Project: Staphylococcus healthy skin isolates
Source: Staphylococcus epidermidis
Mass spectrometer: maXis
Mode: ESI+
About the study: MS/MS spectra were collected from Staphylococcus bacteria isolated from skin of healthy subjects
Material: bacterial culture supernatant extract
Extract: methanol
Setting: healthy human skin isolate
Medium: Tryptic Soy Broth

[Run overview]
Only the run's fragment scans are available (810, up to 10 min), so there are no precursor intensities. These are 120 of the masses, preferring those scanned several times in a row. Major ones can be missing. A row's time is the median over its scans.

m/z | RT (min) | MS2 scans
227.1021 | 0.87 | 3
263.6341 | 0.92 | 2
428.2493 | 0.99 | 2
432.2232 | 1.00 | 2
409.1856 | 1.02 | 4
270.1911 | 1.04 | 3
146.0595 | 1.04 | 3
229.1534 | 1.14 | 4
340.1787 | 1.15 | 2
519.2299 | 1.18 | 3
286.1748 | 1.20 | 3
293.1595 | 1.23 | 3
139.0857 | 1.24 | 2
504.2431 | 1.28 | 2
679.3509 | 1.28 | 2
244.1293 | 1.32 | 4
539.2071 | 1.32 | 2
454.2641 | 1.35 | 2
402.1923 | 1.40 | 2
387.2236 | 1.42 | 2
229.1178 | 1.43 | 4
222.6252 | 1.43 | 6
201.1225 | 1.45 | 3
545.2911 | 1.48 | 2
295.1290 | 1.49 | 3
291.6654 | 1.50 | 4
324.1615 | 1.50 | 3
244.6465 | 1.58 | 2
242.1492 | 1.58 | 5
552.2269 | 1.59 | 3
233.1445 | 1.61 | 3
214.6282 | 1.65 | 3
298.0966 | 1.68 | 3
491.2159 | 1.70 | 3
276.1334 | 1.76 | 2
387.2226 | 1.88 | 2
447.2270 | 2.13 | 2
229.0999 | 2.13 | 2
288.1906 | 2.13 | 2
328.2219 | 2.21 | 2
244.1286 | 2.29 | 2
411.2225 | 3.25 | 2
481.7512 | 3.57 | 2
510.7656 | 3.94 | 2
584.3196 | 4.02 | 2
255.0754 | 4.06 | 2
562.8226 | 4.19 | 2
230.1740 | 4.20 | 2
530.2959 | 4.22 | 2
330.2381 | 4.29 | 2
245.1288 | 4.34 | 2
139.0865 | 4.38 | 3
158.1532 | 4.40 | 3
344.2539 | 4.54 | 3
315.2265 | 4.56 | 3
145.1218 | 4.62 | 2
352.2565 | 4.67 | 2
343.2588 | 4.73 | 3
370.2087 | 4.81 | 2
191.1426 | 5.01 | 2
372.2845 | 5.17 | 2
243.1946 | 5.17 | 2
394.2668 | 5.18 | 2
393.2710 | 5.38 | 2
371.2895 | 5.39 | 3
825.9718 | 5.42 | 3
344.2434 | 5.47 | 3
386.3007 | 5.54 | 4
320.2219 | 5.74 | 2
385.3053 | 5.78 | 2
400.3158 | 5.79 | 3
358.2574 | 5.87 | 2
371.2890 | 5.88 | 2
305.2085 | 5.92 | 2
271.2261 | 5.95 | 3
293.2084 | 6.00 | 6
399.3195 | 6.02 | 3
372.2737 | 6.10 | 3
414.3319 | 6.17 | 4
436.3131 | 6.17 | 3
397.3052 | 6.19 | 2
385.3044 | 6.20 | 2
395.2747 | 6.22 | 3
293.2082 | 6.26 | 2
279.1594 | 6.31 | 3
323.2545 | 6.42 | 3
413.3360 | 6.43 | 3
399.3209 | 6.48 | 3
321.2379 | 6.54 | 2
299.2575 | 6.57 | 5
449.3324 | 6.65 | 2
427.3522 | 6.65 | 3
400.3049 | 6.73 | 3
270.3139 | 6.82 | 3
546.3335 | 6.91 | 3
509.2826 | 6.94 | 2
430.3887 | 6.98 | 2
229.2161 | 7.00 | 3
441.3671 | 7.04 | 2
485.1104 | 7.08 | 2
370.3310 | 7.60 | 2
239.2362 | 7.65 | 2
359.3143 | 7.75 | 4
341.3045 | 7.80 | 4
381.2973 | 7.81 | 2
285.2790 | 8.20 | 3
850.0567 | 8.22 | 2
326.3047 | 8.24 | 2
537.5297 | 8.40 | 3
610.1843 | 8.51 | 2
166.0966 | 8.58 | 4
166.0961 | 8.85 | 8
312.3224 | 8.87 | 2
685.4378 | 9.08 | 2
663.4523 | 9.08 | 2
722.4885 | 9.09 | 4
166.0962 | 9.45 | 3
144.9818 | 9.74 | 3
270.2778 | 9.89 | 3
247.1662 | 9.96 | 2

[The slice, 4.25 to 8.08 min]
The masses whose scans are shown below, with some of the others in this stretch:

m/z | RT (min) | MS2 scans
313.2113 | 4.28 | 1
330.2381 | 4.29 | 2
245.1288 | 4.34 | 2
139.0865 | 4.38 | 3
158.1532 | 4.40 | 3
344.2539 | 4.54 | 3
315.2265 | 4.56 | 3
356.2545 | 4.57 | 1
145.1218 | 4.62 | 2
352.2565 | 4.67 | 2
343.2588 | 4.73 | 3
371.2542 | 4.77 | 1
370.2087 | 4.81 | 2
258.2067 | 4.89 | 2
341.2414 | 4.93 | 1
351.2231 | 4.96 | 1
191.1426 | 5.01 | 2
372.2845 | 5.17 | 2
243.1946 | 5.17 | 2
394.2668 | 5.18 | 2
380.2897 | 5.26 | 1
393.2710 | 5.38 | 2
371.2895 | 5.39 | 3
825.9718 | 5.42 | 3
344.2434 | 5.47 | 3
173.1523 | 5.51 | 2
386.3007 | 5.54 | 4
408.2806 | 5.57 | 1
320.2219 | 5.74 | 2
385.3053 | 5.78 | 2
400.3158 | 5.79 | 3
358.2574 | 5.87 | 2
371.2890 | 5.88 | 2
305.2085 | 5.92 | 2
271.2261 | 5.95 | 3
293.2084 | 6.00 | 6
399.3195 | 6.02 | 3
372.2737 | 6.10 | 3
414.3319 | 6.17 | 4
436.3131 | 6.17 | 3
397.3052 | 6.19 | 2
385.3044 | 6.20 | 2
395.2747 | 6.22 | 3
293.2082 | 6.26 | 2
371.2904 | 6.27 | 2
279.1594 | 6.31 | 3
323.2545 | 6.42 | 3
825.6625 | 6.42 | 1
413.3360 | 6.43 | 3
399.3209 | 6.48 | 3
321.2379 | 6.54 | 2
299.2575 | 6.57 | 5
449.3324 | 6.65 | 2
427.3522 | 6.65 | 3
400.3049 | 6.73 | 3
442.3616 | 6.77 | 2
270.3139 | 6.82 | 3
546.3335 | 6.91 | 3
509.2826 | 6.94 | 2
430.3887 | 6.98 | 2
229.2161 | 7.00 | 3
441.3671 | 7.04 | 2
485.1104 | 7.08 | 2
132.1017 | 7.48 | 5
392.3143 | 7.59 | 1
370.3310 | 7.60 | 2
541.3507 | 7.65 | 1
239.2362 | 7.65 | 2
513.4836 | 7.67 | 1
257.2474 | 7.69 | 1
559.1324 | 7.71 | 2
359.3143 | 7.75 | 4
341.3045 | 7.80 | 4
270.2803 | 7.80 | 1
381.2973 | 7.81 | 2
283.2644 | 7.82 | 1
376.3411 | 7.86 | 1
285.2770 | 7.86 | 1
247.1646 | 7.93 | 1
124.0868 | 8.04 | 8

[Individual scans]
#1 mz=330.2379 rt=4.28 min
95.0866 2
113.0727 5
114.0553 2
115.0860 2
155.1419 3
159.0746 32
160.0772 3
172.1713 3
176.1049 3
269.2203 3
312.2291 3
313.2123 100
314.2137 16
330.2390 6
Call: C16H31N3O4, [M+H]+: CCCCCCCCCC(=O)NC(CCCNC(N)=O)C(=O)O or an isomer (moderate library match).
Annotated peaks:
  95.0866 C7H11+
  113.0727 C5H9N2O+
  114.0553 C5H8NO2+
  115.0860 C5H11N2O+
  155.1419 C10H19O+ loss of C6H13N3O3
  159.0746 C6H11N2O3+ loss of C10H21NO
  172.1713 C10H22NO+ loss of C6H10N2O3
  176.1049 C11H14NO+
  269.2203 C15H29N2O2+ loss of CH3NO2
  313.2123 C16H29N2O4+ loss of NH3
  330.2390 C16H32N3O4+ precursor

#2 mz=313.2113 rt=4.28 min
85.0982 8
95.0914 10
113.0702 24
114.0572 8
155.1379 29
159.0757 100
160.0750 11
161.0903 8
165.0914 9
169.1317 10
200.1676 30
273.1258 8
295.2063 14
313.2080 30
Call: Elutes with scan 1, and the two masses fit one molecule, C16H31N3O4, as [M+H]+ there and [M+H-NH3]+ here. That would make the ion C16H29N2O4+.
Annotated peaks:
  113.0702 C5H9N2O+
  159.0757 C6H11N2O3+ loss of C10H18O
  160.0750 C10H10NO+
  161.0903 C6H13N2O3+ loss of C10H16O
  165.0914 C10H13O2+ loss of C6H16N2O2
  169.1317 C9H17N2O+ loss of C7H12O3
  313.2080 C16H29N2O4+ precursor

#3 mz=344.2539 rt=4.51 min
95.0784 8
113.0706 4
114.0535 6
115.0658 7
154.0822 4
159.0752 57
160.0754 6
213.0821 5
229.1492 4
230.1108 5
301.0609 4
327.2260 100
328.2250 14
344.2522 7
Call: Ranked ion formulas (unconfirmed): C17H34N3O4+, score 0.92. Top candidate: [M+H]+ of C17H33N3O4. Under C17H34N3O4+: fragments: 328.2250 C16H30N3O4+, 327.2260 C17H31N2O4+, 230.1108 C9H16N3O4+, 160.0754 C10H10NO+, 159.0752 C6H11N2O3+, 154.0822 C3H12N3O4+, 114.0535 C5H8NO2+, 113.0706 C5H9N2O+. Precursor loses NH3 to 327.2260.

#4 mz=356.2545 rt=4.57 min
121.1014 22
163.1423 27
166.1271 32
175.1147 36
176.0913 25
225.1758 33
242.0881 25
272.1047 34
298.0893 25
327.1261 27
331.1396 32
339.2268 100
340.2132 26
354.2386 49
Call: Precursor loses NH3 to 339.2268. By mass alone: 163.1423 C7H19N2O2+.

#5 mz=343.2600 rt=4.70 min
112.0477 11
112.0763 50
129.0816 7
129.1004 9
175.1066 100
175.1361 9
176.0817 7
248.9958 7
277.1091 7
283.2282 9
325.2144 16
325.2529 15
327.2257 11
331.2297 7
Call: Best ion formula, uncertain: C18H35N2O4+. A better scan would help confirm this. (p = 0.71).
Annotated peaks:
  112.0763 C6H10NO+
  129.1004 C6H13N2O+
  175.1066 C7H15N2O3+ loss of C11H20O
  283.2282 C17H31O3+ loss of CH4N2O
  327.2257 C17H31N2O4+ loss of CH4

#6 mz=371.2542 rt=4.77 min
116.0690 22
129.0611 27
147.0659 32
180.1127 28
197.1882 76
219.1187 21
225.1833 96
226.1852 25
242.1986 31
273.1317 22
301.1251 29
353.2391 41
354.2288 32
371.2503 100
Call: Ranked ion formulas (unconfirmed): C19H35N2O5+, score 0.59. Top candidate: [M+H]+ of C19H34N2O5. Under C19H35N2O5+: fragments: 354.2288 C19H32NO5+, 353.2391 C19H33N2O4+, 225.1833 C14H25O2+, 197.1882 C13H25O+, 147.0659 C6H11O4+, 116.0690 C5H10NO2+. Precursor loses NH3 to 354.2288.

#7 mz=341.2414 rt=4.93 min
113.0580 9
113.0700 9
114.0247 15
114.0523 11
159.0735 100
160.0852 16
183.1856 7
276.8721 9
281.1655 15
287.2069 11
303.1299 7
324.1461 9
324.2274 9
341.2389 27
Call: Best ion formula, uncertain: C18H33N2O4+. This ion alone may not settle the call. Much of the strong signal is not assigned to this ion.

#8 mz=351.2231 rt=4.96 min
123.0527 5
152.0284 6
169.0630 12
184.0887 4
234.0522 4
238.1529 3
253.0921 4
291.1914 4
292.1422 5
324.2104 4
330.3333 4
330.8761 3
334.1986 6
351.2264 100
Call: [M+Na]+ of C17H32N2O4; a weak lead is 5-amino-2-(dodecanoylamino)-5-oxopentanoic acid, CCCCCCCCCCCC(=O)NC(CCC(N)=O)C(=O)O or something close to it. (p = 0.64). Likely class: Carboxylic acids and derivatives. This ion alone may not settle the call.
Annotated peaks:
  123.0527 C4H8N2NaO+
  291.1914 C16H28NaO3+ loss of CH4N2O
  324.2104 C16H31NNaO4+ loss of HCN
  334.1986 C17H29NNaO4+ loss of NH3
  351.2264 C17H32N2NaO4+ precursor

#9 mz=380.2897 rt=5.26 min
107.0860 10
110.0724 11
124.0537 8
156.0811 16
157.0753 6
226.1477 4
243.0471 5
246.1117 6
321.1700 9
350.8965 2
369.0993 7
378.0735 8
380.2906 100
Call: Likely formula C21H37N3O3 ([M+H]+, ion C21H38N3O3+).

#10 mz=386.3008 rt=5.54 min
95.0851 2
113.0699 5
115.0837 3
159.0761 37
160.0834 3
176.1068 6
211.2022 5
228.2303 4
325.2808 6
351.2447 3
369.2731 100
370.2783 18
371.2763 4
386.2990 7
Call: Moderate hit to Citrulline-C14:0, CCCCCCCCCCCCCC(=O)NC(CCCNC(N)=O)C(=O)O; C20H39N3O4 as [M+H]+. The formula is firmer than the structure. Branching and double-bond position are not determined by this spectrum.
Annotated peaks:
  95.0851 C7H11+
  113.0699 C5H9N2O+
  159.0761 C6H11N2O3+
  176.1068 C11H14NO+
  228.2303 C14H30NO+ loss of C6H10N2O3
  325.2808 C19H37N2O2+ loss of CH3NO2
  369.2731 C20H37N2O4+ loss of NH3
  386.2990 C20H40N3O4+ precursor

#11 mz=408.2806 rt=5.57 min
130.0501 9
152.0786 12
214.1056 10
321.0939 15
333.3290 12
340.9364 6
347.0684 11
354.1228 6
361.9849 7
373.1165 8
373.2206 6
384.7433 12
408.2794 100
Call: Comes out with scan 10, and together they fit one molecule, C20H39N3O4, as [M+H]+ there and [M+Na]+ here. So this ion is probably C20H39N3NaO4+.

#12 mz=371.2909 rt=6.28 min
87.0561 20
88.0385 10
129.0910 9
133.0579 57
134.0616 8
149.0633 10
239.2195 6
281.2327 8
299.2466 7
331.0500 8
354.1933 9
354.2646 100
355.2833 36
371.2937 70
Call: Best ion formula, uncertain: C20H39N2O4+. (p = 0.80).
Annotated peaks:
  87.0561 C3H7N2O+
  88.0385 C3H6NO2+
  129.0910 C7H13O2+
  299.2466 C20H31N2+
  354.2646 C20H36NO4+ loss of NH3
  371.2937 C20H39N2O4+ precursor

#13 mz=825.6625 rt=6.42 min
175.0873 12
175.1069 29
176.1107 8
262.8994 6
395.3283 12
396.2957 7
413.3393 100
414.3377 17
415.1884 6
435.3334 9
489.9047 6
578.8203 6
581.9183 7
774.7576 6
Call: Likely formula C23H44N2O4 ([2M+H]+, ion C46H89N4O8+). (p = 0.82). Likely class: Carboxylic acids and derivatives. This ion alone may not settle the call.
Annotated peaks:
  175.0873 C10H11N2O+
  175.1069 C7H15N2O3+
  414.3377 C27H44NO2+

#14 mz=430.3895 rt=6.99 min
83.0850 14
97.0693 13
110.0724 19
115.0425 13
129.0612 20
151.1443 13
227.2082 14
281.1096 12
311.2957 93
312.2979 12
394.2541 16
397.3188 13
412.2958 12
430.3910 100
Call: Best ion formula, uncertain: C25H52NO4+. A better scan would help confirm this.

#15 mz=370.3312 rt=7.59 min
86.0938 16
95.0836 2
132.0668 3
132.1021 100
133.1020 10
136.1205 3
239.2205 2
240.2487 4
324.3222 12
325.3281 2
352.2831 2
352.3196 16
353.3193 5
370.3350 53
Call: [M+H]+ of C22H43NO3; a weak lead is Leu-C16:0, CCCCCCCCCCCCCCCC(=O)NC(CC(C)C)C(=O)O or something close to it. (p = 0.59). Likely class: Carboxylic acids and derivatives.
Chance of each structure for C22H43NO3 [M+H]+:
  Leu-C16:0, CCCCCCCCCCCCCCCC(=O)NC(CC(C)C)C(=O)O: 0.36
  N-Palmitoyl isoleucine, CCCCCCCCCCCCCCCC(=O)NC(C(=O)O)C(C)CC: 0.07
  not listed: 0.57
Annotated peaks:
  132.1021 C6H14NO2+
  133.1020 C10H13+
  324.3222 C21H42NO+ loss of CH2O2
  352.3196 C22H42NO2+ loss of H2O
  370.3350 C22H44NO3+ precursor

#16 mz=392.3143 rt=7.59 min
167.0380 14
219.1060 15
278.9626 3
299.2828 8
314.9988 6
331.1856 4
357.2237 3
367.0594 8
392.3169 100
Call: Appears at about the same time as scan 15, and the two masses fit one molecule, C22H43NO3, as [M+H]+ there and [M+Na]+ here. That would make the ion C22H43NNaO3+.

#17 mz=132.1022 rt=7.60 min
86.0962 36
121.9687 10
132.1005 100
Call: Likely formula C6H13NO2 ([M+H]+, ion C6H14NO2+). A better scan would help confirm this. (p = 0.82).
Chance of each structure for C6H13NO2 [M+H]+:
  Isoleucine, CCC(C)C(N)C(=O)O: 0.24
  Leucine, CC(C)CC(N)C(=O)O: 0.04
  not listed: 0.72
Annotated peaks:
  86.0962 C5H12N+ loss of CH2O2
  132.1005 C6H14NO2+ precursor

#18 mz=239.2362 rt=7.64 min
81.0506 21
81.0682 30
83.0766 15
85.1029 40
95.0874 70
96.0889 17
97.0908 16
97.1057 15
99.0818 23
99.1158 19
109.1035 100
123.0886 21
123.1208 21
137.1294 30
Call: Likely formula C16H30O ([M+H]+, ion C16H31O+). Much of the strong signal is not assigned to this ion.

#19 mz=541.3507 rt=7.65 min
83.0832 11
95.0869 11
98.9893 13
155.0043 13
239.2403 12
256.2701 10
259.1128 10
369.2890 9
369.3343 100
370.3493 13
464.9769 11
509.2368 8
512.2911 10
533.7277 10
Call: A weak lead: LPG 20:0, C26H53O9P, [M+H]+. (p = 0.54).
Annotated peaks:
  95.0869 C7H11+
  369.3343 C23H45O3+ loss of C3H9O6P

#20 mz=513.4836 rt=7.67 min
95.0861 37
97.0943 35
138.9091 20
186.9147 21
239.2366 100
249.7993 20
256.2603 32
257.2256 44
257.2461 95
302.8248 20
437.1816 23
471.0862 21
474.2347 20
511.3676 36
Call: Best ion formula, uncertain: C32H65O4+. A better scan would help confirm this. Much of the strong signal is not assigned to this ion.

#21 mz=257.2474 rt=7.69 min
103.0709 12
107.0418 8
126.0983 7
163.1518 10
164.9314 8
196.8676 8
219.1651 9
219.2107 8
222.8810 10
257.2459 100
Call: Ion formula C16H33O2+; adduct and structure open. A better scan would help confirm this.

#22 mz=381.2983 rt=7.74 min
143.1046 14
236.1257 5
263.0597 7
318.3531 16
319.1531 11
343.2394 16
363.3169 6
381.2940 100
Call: Best ion formula, uncertain: C21H42NaO4+. This ion alone may not settle the call.

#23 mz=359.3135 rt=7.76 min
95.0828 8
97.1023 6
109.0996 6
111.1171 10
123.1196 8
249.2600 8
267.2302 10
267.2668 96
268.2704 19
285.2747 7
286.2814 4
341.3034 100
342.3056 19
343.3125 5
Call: A weak lead: MG 18:0, C21H42O4, [M+H]+. A better scan would help confirm this. (p = 0.60).
Annotated peaks:
  97.1023 C7H13+
  109.0996 C8H13+
  111.1171 C8H15+
  249.2600 C18H33+
  267.2668 C18H35O+ loss of C3H8O3
  341.3034 C21H41O3+ loss of H2O

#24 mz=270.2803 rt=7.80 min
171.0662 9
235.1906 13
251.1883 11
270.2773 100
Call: Best ion formula, uncertain: C17H36NO+. A better scan would help confirm this.

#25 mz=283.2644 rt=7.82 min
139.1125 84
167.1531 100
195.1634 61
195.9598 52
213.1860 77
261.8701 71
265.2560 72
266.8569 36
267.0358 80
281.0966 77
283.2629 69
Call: Best ion formula, uncertain: C18H35O2+. A better scan would help confirm this. Much of the strong signal is not assigned to this ion.

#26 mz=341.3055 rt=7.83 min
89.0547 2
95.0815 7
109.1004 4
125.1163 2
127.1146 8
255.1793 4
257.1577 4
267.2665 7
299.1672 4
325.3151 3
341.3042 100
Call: Best ion formula, uncertain: C21H41O3+. A better scan would help confirm this.

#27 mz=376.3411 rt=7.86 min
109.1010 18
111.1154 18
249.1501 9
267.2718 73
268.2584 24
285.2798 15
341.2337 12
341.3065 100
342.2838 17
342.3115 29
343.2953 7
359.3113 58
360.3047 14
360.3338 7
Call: Probably MG 18:0, C21H42O4, as [M+NH4]+. (p = 0.70).
Annotated peaks:
  109.1010 C8H13+
  111.1154 C8H15+
  285.2798 C18H37O2+ loss of C3H9NO2
  341.3065 C21H41O3+ loss of H2O + NH3
  359.3113 C21H43O4+ loss of NH3

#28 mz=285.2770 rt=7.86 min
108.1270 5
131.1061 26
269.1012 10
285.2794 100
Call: Likely formula C18H36O2 ([M+H]+, ion C18H37O2+). (p = 0.80). Likely class: Fatty Acyls.
Chance of each structure for C18H36O2 [M+H]+:
  9-methyldecyl heptanoate, CCCCCCC(=O)OCCCCCCCCC(C)C: 0.18
  undecyl heptanoate, CCCCCCCCCCCOC(=O)CCCCCC (in silico): 0.10
  9-methyldecyl 5-methylhexanoate, CC(C)CCCCCCCCOC(=O)CCCC(C)C: 0.06
  undecyl 5-methylhexanoate, CCCCCCCCCCCOC(=O)CCCC(C)C: 0.05
  not listed: 0.61
Annotated peaks:
  131.1061 C7H15O2+ loss of C11H22
  285.2794 C18H37O2+ precursor

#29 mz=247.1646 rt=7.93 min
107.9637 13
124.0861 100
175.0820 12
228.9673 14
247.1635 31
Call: Ion formula C12H19N6+; adduct and structure open. A better scan would help confirm this. (p = 0.95).
Annotated peaks:
  124.0861 C6H10N3+ loss of C6H9N3
  247.1635 C12H19N6+ precursor

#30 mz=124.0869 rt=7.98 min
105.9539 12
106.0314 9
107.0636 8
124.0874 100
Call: Ion formula C6H10N3+; adduct and structure open. A better scan would help confirm this.

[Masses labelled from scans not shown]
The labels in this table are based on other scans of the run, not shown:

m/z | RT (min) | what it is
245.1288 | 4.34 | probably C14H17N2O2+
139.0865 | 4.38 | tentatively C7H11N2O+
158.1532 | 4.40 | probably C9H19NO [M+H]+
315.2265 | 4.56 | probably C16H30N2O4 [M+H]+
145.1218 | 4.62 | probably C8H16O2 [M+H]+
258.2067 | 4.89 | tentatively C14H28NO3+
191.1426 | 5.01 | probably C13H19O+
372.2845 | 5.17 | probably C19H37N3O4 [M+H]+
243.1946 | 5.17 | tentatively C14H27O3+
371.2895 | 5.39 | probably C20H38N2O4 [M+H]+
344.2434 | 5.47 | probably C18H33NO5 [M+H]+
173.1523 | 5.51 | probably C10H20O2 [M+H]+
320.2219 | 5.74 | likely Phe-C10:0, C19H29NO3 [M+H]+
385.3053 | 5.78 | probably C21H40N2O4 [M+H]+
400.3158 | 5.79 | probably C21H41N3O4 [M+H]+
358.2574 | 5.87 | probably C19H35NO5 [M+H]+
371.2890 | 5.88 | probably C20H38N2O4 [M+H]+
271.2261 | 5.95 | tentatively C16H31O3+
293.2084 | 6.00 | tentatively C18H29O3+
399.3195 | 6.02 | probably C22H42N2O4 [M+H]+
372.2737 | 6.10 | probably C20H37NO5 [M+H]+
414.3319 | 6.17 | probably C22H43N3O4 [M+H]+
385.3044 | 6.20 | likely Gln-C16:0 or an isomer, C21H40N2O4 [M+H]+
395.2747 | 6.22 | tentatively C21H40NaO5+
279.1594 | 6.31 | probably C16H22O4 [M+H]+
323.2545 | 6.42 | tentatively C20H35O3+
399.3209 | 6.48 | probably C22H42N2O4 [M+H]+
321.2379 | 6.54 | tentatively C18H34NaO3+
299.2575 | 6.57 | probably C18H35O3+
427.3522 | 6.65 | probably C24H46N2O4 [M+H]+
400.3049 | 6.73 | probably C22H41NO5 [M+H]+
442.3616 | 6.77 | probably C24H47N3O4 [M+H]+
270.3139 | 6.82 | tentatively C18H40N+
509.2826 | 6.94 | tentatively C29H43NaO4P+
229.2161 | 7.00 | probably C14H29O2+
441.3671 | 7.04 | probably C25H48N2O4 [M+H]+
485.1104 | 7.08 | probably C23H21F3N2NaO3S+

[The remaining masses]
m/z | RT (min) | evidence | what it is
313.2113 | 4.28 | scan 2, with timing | probably [M+H-NH3]+ of the molecule that gives 330.2381 (tentatively CCCCCCCCCC(=O)NC(CCCNC(N)=O)C(=O)O or an isomer)
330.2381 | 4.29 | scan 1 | tentatively CCCCCCCCCC(=O)NC(CCCNC(N)=O)C(=O)O or an isomer, C16H31N3O4 [M+H]+
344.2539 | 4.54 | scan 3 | not assigned
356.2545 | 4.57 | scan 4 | not assigned
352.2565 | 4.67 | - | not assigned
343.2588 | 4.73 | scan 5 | tentatively C18H35N2O4+
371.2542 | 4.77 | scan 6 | not assigned
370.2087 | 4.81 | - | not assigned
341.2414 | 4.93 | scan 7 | tentatively C18H33N2O4+ (the spectrum may be mixed)
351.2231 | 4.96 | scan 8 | tentatively 5-amino-2-(dodecanoylamino)-5-oxopentanoic acid or an isomer, C17H32N2O4 [M+Na]+
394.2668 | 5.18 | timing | probably [M+Na]+ of the molecule that gives 372.2845 (C19H37N3O4)
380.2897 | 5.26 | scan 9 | probably C21H37N3O3 [M+H]+
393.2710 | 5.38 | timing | probably [M+Na]+ of the molecule that gives 371.2895 (C20H38N2O4)
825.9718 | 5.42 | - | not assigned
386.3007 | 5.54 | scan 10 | tentatively Citrulline-C14:0 or an isomer, C20H39N3O4 [M+H]+
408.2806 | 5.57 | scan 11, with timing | probably [M+Na]+ of the molecule that gives 386.3007 (tentatively Citrulline-C14:0 or an isomer)
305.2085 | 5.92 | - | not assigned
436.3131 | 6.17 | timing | probably [M+Na]+ of the molecule that gives 414.3319 (C22H43N3O4)
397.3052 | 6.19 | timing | probably [M+H-NH3]+ of the molecule that gives 414.3319 (C22H43N3O4)
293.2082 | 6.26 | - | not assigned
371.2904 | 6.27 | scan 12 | tentatively C20H39N2O4+
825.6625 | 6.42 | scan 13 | probably C23H44N2O4 [2M+H]+
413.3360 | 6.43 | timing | probably [M+H]+ of the molecule that gives 825.6625 (C23H44N2O4)
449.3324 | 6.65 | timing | probably [M+Na]+ of the molecule that gives 427.3522 (C24H46N2O4)
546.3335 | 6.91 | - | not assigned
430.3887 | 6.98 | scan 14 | tentatively C25H52NO4+
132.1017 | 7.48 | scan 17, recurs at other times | probably C6H13NO2 [M+H]+ (perhaps background, or a peak's tail)
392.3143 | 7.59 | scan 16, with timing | probably [M+Na]+ of the molecule that gives 370.3310 (tentatively Leu-C16:0 or an isomer)
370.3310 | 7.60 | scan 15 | tentatively Leu-C16:0 or an isomer, C22H43NO3 [M+H]+
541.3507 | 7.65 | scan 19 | tentatively LPG 20:0, C26H53O9P [M+H]+
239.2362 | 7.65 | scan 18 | probably C16H30O [M+H]+ (the spectrum may be mixed)
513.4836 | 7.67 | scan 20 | tentatively C32H65O4+ (the spectrum may be mixed)
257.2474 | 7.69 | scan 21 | probably C16H33O2+
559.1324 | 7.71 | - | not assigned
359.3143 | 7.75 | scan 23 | tentatively MG 18:0, C21H42O4 [M+H]+
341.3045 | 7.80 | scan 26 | tentatively C21H41O3+
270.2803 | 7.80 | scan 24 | tentatively C17H36NO+
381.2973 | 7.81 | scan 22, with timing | probably [M+Na]+ of the molecule that gives 376.3411 (likely MG 18:0)
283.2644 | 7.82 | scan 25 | tentatively C18H35O2+ (the spectrum may be mixed)
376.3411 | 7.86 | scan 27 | likely MG 18:0, C21H42O4 [M+NH4]+
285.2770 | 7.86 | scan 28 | probably C18H36O2 [M+H]+
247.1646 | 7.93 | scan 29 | probably C12H19N6+
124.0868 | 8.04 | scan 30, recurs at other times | probably C6H10N3+ (perhaps background, or a peak's tail)

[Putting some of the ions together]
- At 4.29 min, 2 masses probably come from one molecule, tentatively CCCCCCCCCC(=O)NC(CCCNC(N)=O)C(=O)O or an isomer (C16H31N3O4): 330.2381 [M+H]+ and 313.2113 [M+H-NH3]+.
- At 5.17 min, 2 masses probably come from one molecule, C19H37N3O4: 372.2845 [M+H]+ and 394.2668 [M+Na]+.
- At 5.39 min, 2 masses probably come from one molecule, C20H38N2O4: 371.2895 [M+H]+ and 393.2710 [M+Na]+.
- At 5.54 min, 2 masses probably come from one molecule, tentatively Citrulline-C14:0 or an isomer (C20H39N3O4): 386.3007 [M+H]+ and 408.2806 [M+Na]+.
- At 6.17 min, 3 masses probably come from one molecule, C22H43N3O4: 414.3319 [M+H]+, 436.3131 [M+Na]+ and 397.3052 [M+H-NH3]+.
- At 6.42 min, 2 masses probably come from one molecule, C23H44N2O4: 825.6625 [2M+H]+ and 413.3360 [M+H]+.
- At 6.65 min, 2 masses probably come from one molecule, C24H46N2O4: 427.3522 [M+H]+ and 449.3324 [M+Na]+.
- At 7.60 min, 2 masses probably come from one molecule, tentatively Leu-C16:0 or an isomer (C22H43NO3): 370.3310 [M+H]+ and 392.3143 [M+Na]+.
- At 7.86 min, 2 masses probably come from one molecule, likely MG 18:0 (C21H42O4): 376.3411 [M+NH4]+ and 381.2973 [M+Na]+.